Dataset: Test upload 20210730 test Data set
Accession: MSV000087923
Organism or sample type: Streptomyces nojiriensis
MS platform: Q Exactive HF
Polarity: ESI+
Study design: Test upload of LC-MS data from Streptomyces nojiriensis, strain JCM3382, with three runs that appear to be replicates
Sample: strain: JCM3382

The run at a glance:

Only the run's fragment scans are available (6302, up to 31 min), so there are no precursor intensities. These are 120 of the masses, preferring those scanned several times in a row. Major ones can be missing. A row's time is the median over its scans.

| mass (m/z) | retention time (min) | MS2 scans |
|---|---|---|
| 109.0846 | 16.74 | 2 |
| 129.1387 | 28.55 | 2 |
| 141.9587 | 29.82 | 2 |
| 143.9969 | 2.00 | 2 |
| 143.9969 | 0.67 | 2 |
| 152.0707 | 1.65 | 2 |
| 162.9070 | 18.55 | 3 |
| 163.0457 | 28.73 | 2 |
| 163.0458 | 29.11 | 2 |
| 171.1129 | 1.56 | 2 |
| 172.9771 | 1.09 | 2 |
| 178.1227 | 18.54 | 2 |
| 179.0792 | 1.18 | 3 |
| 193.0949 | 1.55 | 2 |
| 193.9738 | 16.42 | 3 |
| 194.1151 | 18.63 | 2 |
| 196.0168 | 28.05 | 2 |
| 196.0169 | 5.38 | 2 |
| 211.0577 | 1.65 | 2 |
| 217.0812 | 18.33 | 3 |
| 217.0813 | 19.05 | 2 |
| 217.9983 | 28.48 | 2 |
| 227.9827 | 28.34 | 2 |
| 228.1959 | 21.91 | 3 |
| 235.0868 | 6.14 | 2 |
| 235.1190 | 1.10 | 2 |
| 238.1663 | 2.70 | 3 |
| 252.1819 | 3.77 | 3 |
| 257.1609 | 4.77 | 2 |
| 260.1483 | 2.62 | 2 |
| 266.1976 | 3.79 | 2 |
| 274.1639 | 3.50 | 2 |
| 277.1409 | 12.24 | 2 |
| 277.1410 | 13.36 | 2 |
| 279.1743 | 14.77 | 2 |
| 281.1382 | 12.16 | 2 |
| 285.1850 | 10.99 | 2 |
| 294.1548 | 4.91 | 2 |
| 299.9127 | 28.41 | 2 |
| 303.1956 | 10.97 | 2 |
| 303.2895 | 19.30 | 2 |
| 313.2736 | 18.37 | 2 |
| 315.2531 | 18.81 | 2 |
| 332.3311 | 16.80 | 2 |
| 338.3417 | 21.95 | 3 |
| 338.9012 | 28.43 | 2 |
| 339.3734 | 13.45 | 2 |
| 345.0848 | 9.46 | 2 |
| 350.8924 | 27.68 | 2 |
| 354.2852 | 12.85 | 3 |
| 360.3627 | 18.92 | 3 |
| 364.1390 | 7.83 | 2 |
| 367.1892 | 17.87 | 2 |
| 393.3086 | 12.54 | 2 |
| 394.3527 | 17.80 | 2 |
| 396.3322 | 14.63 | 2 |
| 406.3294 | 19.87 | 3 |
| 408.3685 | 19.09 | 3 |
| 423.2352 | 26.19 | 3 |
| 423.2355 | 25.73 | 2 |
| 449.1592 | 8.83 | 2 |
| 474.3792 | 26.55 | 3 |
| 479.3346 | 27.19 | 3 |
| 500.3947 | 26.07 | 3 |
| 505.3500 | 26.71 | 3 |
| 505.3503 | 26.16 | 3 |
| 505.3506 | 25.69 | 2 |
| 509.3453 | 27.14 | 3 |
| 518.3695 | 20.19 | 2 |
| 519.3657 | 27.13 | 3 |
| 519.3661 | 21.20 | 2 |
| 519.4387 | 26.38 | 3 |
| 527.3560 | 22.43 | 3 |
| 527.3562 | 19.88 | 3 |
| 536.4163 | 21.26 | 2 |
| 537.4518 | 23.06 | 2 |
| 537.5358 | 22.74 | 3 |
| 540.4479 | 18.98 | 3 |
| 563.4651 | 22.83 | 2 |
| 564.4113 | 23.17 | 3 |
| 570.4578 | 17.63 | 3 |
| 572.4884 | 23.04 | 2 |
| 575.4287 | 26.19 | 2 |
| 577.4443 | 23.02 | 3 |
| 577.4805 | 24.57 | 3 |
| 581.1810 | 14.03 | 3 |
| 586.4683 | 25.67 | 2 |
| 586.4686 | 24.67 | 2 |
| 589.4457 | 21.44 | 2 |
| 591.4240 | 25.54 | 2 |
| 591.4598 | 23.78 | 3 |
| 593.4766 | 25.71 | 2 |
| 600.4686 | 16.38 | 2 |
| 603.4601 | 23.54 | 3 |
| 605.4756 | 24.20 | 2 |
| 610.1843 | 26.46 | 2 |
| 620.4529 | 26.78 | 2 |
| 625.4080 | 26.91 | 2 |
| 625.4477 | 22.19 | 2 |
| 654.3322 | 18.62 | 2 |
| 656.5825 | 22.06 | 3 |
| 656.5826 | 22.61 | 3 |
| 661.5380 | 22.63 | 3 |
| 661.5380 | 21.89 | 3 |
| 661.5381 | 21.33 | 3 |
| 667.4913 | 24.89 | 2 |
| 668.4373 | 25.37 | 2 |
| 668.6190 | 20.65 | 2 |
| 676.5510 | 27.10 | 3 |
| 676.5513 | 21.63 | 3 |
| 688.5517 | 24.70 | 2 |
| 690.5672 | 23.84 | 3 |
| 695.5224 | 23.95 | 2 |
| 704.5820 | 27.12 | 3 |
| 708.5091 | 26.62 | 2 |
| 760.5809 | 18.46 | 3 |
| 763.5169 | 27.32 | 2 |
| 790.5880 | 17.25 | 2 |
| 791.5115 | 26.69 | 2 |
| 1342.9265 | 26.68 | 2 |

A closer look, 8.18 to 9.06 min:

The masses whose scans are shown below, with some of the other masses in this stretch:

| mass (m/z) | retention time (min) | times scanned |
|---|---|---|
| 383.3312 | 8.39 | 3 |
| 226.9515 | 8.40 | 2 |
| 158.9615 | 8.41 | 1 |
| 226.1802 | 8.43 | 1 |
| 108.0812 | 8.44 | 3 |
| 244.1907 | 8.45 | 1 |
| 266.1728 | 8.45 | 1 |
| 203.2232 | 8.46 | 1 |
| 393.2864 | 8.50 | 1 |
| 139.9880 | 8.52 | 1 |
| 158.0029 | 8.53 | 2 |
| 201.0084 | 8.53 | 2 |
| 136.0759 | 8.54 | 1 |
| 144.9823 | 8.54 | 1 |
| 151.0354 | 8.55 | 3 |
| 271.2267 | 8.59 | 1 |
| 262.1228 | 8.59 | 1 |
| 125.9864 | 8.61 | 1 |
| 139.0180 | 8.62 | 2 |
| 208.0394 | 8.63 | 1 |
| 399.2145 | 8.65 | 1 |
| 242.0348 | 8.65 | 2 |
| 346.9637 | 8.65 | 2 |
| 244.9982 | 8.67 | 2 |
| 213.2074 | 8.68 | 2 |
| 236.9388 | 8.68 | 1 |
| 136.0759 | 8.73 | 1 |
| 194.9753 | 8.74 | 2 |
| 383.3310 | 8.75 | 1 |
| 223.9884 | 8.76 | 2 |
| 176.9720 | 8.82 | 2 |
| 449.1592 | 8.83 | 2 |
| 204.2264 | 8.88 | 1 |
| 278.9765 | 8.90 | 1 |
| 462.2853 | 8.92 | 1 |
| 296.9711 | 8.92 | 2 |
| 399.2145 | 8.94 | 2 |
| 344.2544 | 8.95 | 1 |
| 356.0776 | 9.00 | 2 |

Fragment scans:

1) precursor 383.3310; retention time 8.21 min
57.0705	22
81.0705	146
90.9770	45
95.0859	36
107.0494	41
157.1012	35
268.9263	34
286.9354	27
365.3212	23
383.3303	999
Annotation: Ion formula C27H43O+; adduct and structure open. Confidence 0.99. Likely class: Steroids and steroid derivatives.
Peak assignments: 57.0705: C4H9+; 81.0705: C6H9+; 95.0859: C7H11+; 107.0494: C7H7O+; 157.1012: C12H13+; 365.3212: C27H41+ (H2O lost); 383.3303: C27H43O+ precursor
Possible structures for C27H42O [M+H]+ (probability): 15% CC(C)CCCC(C)C1CCC2C3=CC=C4CC(=O)CCC4(C)C3CCC21C; 14% 3,5-cholestadien-7-one, CC(C)CCCC(C)C1CCC2C3C(=O)C=C4C=CCCC4(C)C3CCC12C; 4% CC(C)CCCC(C)C1CCC2C3C(C=O)=C4C=CCCC4(C)C3CCC12C; 67% other

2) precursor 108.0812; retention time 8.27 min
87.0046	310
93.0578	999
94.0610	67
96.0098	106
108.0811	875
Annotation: Tentatively N-Methylaniline, CNc1ccccc1 (C7H9N, [M+H]+). Confidence 0.58. Likely class: Organonitrogen compounds.
Peak assignments: 93.0578: C6H7N+•; 108.0811: C7H10N+ precursor
Possible structures for C7H9N [M+H]+ (probability): 58% N-Methylaniline, CNc1ccccc1; 42% other

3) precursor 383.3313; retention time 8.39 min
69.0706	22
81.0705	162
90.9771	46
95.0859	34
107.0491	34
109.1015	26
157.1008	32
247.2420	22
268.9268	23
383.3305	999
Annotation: Ion C27H43O+, likely [M+H]+ of C27H42O; structure open. Confidence 0.84. Likely class: Steroids and steroid derivatives.
Peak assignments: 69.0706: C5H9+; 81.0705: C6H9+; 95.0859: C7H11+; 107.0491: C7H7O+; 109.1015: C8H13+; 157.1008: C12H13+; 247.2420: C18H31+ (C9H12O lost); 383.3305: C27H43O+ precursor
Possible structures for C27H42O [M+H]+ (probability): 19% CC(C)CCCC(C)C1CCC2C3=CC=C4CC(=O)CCC4(C)C3CCC21C; 19% 3,5-cholestadien-7-one, CC(C)CCCC(C)C1CCC2C3C(=O)C=C4C=CCCC4(C)C3CCC12C; 62% other

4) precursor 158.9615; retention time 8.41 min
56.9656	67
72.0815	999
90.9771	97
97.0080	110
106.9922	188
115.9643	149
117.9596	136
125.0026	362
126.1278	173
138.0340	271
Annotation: No confident match or formula.

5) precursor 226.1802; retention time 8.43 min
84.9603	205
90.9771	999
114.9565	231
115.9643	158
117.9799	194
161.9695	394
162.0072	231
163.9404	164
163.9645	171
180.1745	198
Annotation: Ion formula probably C13H24NO2+. Much of the strong signal is not assigned to this ion.

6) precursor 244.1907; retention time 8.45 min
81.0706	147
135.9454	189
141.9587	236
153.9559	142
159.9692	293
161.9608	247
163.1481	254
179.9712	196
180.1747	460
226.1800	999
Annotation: Tentatively N-Undecanoylglycine, CCCCCCCCCCC(=O)NCC(=O)O or a related isomer (C13H25NO3, [M+H]+). Confidence 0.58.
Peak assignments: 81.0706: C6H9+ (C7H17NO3 lost); 163.1481: C12H19+; 180.1747: C12H22N+ (CH2O2 + H2O lost); 226.1800: C13H24NO2+ (H2O lost)
Possible structures for C13H25NO3 [M+H]+ (probability): 41% N-Undecanoylglycine, CCCCCCCCCCC(=O)NCC(=O)O; 59% other

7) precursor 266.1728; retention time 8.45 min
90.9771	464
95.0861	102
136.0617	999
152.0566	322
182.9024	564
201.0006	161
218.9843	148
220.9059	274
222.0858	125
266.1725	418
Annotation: Appears at about the same time as scan 6, and the two masses fit one molecule, C13H25NO3, as [M+H]+ there and [M+Na]+ here. The ion is then C13H25NNaO3+.

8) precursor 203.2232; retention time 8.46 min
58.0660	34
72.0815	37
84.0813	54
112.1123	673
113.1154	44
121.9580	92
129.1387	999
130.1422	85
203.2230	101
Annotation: Ion formula probably C10H27N4+. The call may need more than this one scan. Confidence 0.54.
Peak assignments: 84.0813: C5H10N+; 129.1387: C7H17N2+ (C3H10N2 lost); 203.2230: C10H27N4+ precursor
Possible structures for C10H26N4 [M+H]+ (probability): 34% Spermine, NCCCNCCCCNCCCN; 66% other

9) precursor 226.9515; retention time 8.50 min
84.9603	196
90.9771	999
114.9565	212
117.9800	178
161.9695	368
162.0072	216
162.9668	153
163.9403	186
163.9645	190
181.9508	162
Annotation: Likely salt cluster ion. Confidence 0.65.

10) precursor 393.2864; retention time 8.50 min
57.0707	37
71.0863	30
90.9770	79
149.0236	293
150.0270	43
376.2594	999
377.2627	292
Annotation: Ion formula probably C21H37N4O3+. Confidence 0.64.
Peak assignments: 149.0236: C8H5O3+; 376.2594: C21H34N3O3+ (NH3 lost)
Possible structures for C21H33N3O3 [M+NH4]+ (probability): 25% CC(C)(C)C(=O)Nc1cc(NC(=O)C(C)(C)C)cc(NC(=O)C(C)(C)C)c1; 75% other

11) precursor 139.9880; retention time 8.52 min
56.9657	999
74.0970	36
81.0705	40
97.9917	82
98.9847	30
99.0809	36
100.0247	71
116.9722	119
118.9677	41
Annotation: Likely inorganic or metal-containing ion. Confidence 0.80.

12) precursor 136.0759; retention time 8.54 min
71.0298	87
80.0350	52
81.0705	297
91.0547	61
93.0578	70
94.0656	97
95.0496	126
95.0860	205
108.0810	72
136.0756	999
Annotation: Ion formula C8H10NO+; adduct and structure open. Confidence 0.96.
Peak assignments: 81.0705: C6H9+ (C2HNO lost); 91.0547: C7H7+ (CH3NO lost); 93.0578: C6H7N+•; 94.0656: C6H8N+ (C2H2O lost); 95.0496: C6H7O+ (C2H3N lost); 108.0810: C7H10N+ (CO lost); 136.0756: C8H10NO+ precursor

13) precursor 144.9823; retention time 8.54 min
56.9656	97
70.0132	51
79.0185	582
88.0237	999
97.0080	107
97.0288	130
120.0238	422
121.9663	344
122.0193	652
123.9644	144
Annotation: Unassigned.

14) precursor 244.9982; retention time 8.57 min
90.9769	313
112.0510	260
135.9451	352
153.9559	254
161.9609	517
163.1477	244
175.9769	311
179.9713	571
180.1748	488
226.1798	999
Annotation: Likely inorganic or metal-containing ion. Confidence 0.80.

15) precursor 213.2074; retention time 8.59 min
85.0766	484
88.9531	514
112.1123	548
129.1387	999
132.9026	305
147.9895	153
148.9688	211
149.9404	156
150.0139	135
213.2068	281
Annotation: Ion formula probably C11H25N4+. This scan alone may not settle the call. Confidence 0.77.
Peak assignments: 85.0766: C4H9N2+ (C7H16N2 lost); 112.1123: C7H14N+ (C4H11N3 lost); 129.1387: C7H17N2+ (C4H8N2 lost); 213.2068: C11H25N4+ precursor

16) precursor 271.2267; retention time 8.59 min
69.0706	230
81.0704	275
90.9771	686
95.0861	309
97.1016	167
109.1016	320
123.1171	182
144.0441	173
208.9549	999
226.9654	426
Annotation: Fragments with one fitting formula: 123.1171 C9H15+, 109.1016 C8H13+, 97.1016 C7H13+, 95.0861 C7H11+, 81.0704 C6H9+.

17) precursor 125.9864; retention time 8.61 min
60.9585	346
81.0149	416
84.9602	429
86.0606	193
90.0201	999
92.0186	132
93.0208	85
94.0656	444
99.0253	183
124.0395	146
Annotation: Not annotated.

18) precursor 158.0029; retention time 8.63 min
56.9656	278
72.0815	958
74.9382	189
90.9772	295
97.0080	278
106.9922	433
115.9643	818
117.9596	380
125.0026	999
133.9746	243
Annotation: No confident match or formula.

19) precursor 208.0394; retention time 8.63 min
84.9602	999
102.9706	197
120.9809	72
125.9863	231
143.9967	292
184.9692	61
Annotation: Likely calcium adduct ion: CaC7H10N3O2+. Confidence 0.80.

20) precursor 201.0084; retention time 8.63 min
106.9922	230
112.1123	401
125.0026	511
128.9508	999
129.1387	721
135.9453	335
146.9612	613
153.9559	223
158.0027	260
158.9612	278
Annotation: Likely iron adduct ion: FeC6H11NO3+. Confidence 0.96.

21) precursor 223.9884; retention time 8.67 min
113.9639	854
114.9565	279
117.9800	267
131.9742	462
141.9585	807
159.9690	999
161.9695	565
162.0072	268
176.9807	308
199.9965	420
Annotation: Likely inorganic or metal-containing ion. Confidence 0.80.

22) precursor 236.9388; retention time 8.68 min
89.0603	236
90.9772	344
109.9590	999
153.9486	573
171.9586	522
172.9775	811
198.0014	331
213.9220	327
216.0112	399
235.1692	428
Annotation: Likely inorganic or metal-containing ion. Confidence 0.80.

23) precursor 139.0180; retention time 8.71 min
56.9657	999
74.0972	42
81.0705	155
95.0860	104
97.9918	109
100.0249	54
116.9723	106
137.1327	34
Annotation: Unassigned.

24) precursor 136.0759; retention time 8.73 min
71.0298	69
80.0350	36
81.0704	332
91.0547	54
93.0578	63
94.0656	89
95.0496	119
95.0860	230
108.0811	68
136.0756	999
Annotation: Ion formula C8H10NO+; adduct and structure open. Confidence 0.96.
Peak assignments: 81.0704: C6H9+ (C2HNO lost); 91.0547: C7H7+ (CH3NO lost); 93.0578: C6H7N+•; 94.0656: C6H8N+ (C2H2O lost); 95.0496: C6H7O+ (C2H3N lost); 108.0811: C7H10N+ (CO lost); 136.0756: C8H10NO+ precursor

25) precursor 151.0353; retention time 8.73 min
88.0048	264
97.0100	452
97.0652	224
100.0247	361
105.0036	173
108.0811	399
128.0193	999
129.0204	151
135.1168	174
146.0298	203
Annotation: Not annotated.

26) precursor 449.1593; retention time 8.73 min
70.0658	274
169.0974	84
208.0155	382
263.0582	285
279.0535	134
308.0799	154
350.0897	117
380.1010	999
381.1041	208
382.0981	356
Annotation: Ion C21H26ClN4O5+, likely [M+H]+ of C21H25ClN4O5; structure open. Confidence 0.96.
Peak assignments: 70.0658: C4H8N+; 169.0974: C8H13N2O2+; 263.0582: C13H12ClN2O2+ (C8H14N2O3 lost); 279.0535: C13H12ClN2O3+ (C8H14N2O2 lost); 308.0799: C14H15ClN3O3+ (C7H11NO2 lost); 380.1010: C17H19ClN3O5+ (C4H7N lost)
Possible structures for C21H25ClN4O5 [M+H]+ (probability): 16% COC(=O)C(NC(=O)C1(C)COC(c2cn(C)c3cc(Cl)cc(O)c23)=N1)C1CCCN1 (in silico); 84% other

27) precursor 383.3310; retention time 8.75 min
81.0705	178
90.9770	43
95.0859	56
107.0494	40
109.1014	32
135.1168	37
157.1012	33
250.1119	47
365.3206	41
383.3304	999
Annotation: Ion formula C27H43O+; adduct and structure open. Confidence 0.99. Likely class: Steroids and steroid derivatives.
Peak assignments: 81.0705: C6H9+; 95.0859: C7H11+; 107.0494: C7H7O+; 109.1014: C8H13+; 135.1168: C10H15+; 157.1012: C12H13+; 365.3206: C27H41+ (H2O lost); 383.3304: C27H43O+ precursor

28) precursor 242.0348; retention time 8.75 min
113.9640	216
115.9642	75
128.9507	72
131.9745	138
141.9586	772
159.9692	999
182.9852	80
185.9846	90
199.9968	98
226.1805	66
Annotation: Likely inorganic or metal-containing ion. Confidence 0.80.

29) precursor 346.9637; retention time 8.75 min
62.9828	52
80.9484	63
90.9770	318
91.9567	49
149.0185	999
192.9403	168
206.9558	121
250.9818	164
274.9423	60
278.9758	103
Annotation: Likely inorganic or metal-containing ion. Confidence 0.80.

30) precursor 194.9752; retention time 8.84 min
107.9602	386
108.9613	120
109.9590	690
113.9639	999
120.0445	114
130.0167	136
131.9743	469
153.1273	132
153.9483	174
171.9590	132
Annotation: Likely inorganic or metal-containing ion. Confidence 0.80.

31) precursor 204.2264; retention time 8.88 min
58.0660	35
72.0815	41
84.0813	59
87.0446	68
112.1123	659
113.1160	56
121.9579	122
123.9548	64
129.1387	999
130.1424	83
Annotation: Unassigned.

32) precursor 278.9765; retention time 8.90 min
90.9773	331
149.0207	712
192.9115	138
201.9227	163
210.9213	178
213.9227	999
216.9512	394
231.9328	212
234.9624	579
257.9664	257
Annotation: Likely inorganic or metal-containing ion. Confidence 0.80.

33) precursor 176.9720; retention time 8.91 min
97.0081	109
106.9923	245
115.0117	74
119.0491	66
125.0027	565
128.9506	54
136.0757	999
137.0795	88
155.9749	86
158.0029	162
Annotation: No confident match or formula.

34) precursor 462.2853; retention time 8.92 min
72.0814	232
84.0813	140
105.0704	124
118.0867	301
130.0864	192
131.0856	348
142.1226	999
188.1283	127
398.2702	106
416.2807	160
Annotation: Ion formula probably C26H40NO6+. Confidence 0.83.
Peak assignments: 72.0814: C4H10N+; 84.0813: C5H10N+; 105.0704: C8H9+; 118.0867: C5H12NO2+; 130.0864: C6H12NO2+; 131.0856: C10H11+; 142.1226: C8H16NO+; 188.1283: C9H18NO3+; 398.2702: C25H36NO3+ (CH2O2 + H2O lost); 416.2807: C25H38NO4+ (CH2O2 lost)

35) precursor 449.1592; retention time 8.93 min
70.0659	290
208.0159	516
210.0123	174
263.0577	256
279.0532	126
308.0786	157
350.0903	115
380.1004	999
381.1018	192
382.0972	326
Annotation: Ion C21H26ClN4O5+, likely [M+H]+ of C21H25ClN4O5; structure open.

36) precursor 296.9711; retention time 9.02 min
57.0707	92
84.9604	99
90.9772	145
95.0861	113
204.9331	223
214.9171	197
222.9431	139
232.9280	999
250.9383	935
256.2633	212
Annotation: Fragments with one fitting formula: 95.0861 C7H11+.

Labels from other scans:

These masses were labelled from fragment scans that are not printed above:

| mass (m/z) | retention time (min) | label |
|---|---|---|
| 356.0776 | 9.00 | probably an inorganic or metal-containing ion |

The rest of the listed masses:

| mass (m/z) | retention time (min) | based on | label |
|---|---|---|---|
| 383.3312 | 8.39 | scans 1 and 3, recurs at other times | probably C27H42O [M+H]+ (perhaps background, or a peak's tail) |
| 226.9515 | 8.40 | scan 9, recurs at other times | probably a salt cluster ion (perhaps background, or a peak's tail) |
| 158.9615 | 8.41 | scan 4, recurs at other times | not assigned (perhaps background, or a peak's tail) |
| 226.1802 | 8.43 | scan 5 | tentatively C13H24NO2+ (the spectrum may be mixed) |
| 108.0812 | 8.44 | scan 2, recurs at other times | tentatively N-Methylaniline, C7H9N [M+H]+ (perhaps background, or a peak's tail) |
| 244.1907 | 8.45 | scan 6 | tentatively N-Undecanoylglycine or an isomer, C13H25NO3 [M+H]+ |
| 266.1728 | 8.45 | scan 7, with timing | probably [M+Na]+ of the molecule that gives 244.1907 (tentatively N-Undecanoylglycine or an isomer) |
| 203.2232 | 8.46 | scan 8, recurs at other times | tentatively C10H27N4+ (perhaps background, or a peak's tail) |
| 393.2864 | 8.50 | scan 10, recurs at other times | tentatively C21H37N4O3+ (perhaps background, or a peak's tail) |
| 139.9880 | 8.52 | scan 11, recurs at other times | probably an inorganic or metal-containing ion (perhaps background, or a peak's tail) |
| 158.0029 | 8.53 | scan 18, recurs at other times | not assigned (perhaps background, or a peak's tail) |
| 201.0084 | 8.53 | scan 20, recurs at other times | probably an iron adduct ion (perhaps background, or a peak's tail) |
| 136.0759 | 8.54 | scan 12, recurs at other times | C8H10NO+ (perhaps background, or a peak's tail) |
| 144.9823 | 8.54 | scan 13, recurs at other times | not assigned (perhaps background, or a peak's tail) |
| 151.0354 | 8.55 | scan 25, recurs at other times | not assigned (perhaps background, or a peak's tail) |
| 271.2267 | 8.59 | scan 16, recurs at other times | not assigned (perhaps background, or a peak's tail) |
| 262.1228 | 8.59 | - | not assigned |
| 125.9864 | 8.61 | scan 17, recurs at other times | not assigned (perhaps background, or a peak's tail) |
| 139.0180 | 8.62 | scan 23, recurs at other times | not assigned (perhaps background, or a peak's tail) |
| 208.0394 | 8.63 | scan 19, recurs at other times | probably a calcium adduct ion (perhaps background, or a peak's tail) |
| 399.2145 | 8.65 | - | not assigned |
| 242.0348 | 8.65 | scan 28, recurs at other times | probably an inorganic or metal-containing ion (perhaps background, or a peak's tail) |
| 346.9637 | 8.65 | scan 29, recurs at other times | probably an inorganic or metal-containing ion (perhaps background, or a peak's tail) |
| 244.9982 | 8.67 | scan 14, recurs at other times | probably an inorganic or metal-containing ion (perhaps background, or a peak's tail) |
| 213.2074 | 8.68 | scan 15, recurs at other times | tentatively C11H25N4+ (perhaps background, or a peak's tail) |
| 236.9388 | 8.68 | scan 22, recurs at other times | probably an inorganic or metal-containing ion (perhaps background, or a peak's tail) |
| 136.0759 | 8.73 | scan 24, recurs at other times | C8H10NO+ (perhaps background, or a peak's tail) |
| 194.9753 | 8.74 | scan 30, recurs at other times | probably an inorganic or metal-containing ion (perhaps background, or a peak's tail) |
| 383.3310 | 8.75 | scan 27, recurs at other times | C27H43O+ (perhaps background, or a peak's tail) |
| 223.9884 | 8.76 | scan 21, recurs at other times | probably an inorganic or metal-containing ion (perhaps background, or a peak's tail) |
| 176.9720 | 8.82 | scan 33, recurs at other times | not assigned (perhaps background, or a peak's tail) |
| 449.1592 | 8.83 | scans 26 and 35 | probably C21H25ClN4O5 [M+H]+ |
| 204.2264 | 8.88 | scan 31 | not assigned |
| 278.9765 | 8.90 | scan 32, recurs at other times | probably an inorganic or metal-containing ion (perhaps background, or a peak's tail) |
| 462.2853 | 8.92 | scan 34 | tentatively C26H40NO6+ |
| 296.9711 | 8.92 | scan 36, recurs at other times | not assigned (perhaps background, or a peak's tail) |
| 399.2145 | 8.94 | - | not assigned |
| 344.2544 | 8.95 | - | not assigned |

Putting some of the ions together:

- At 8.45 min, 2 masses probably come from one molecule, tentatively N-Undecanoylglycine or an isomer (C13H25NO3): 244.1907 [M+H]+ and 266.1728 [M+Na]+.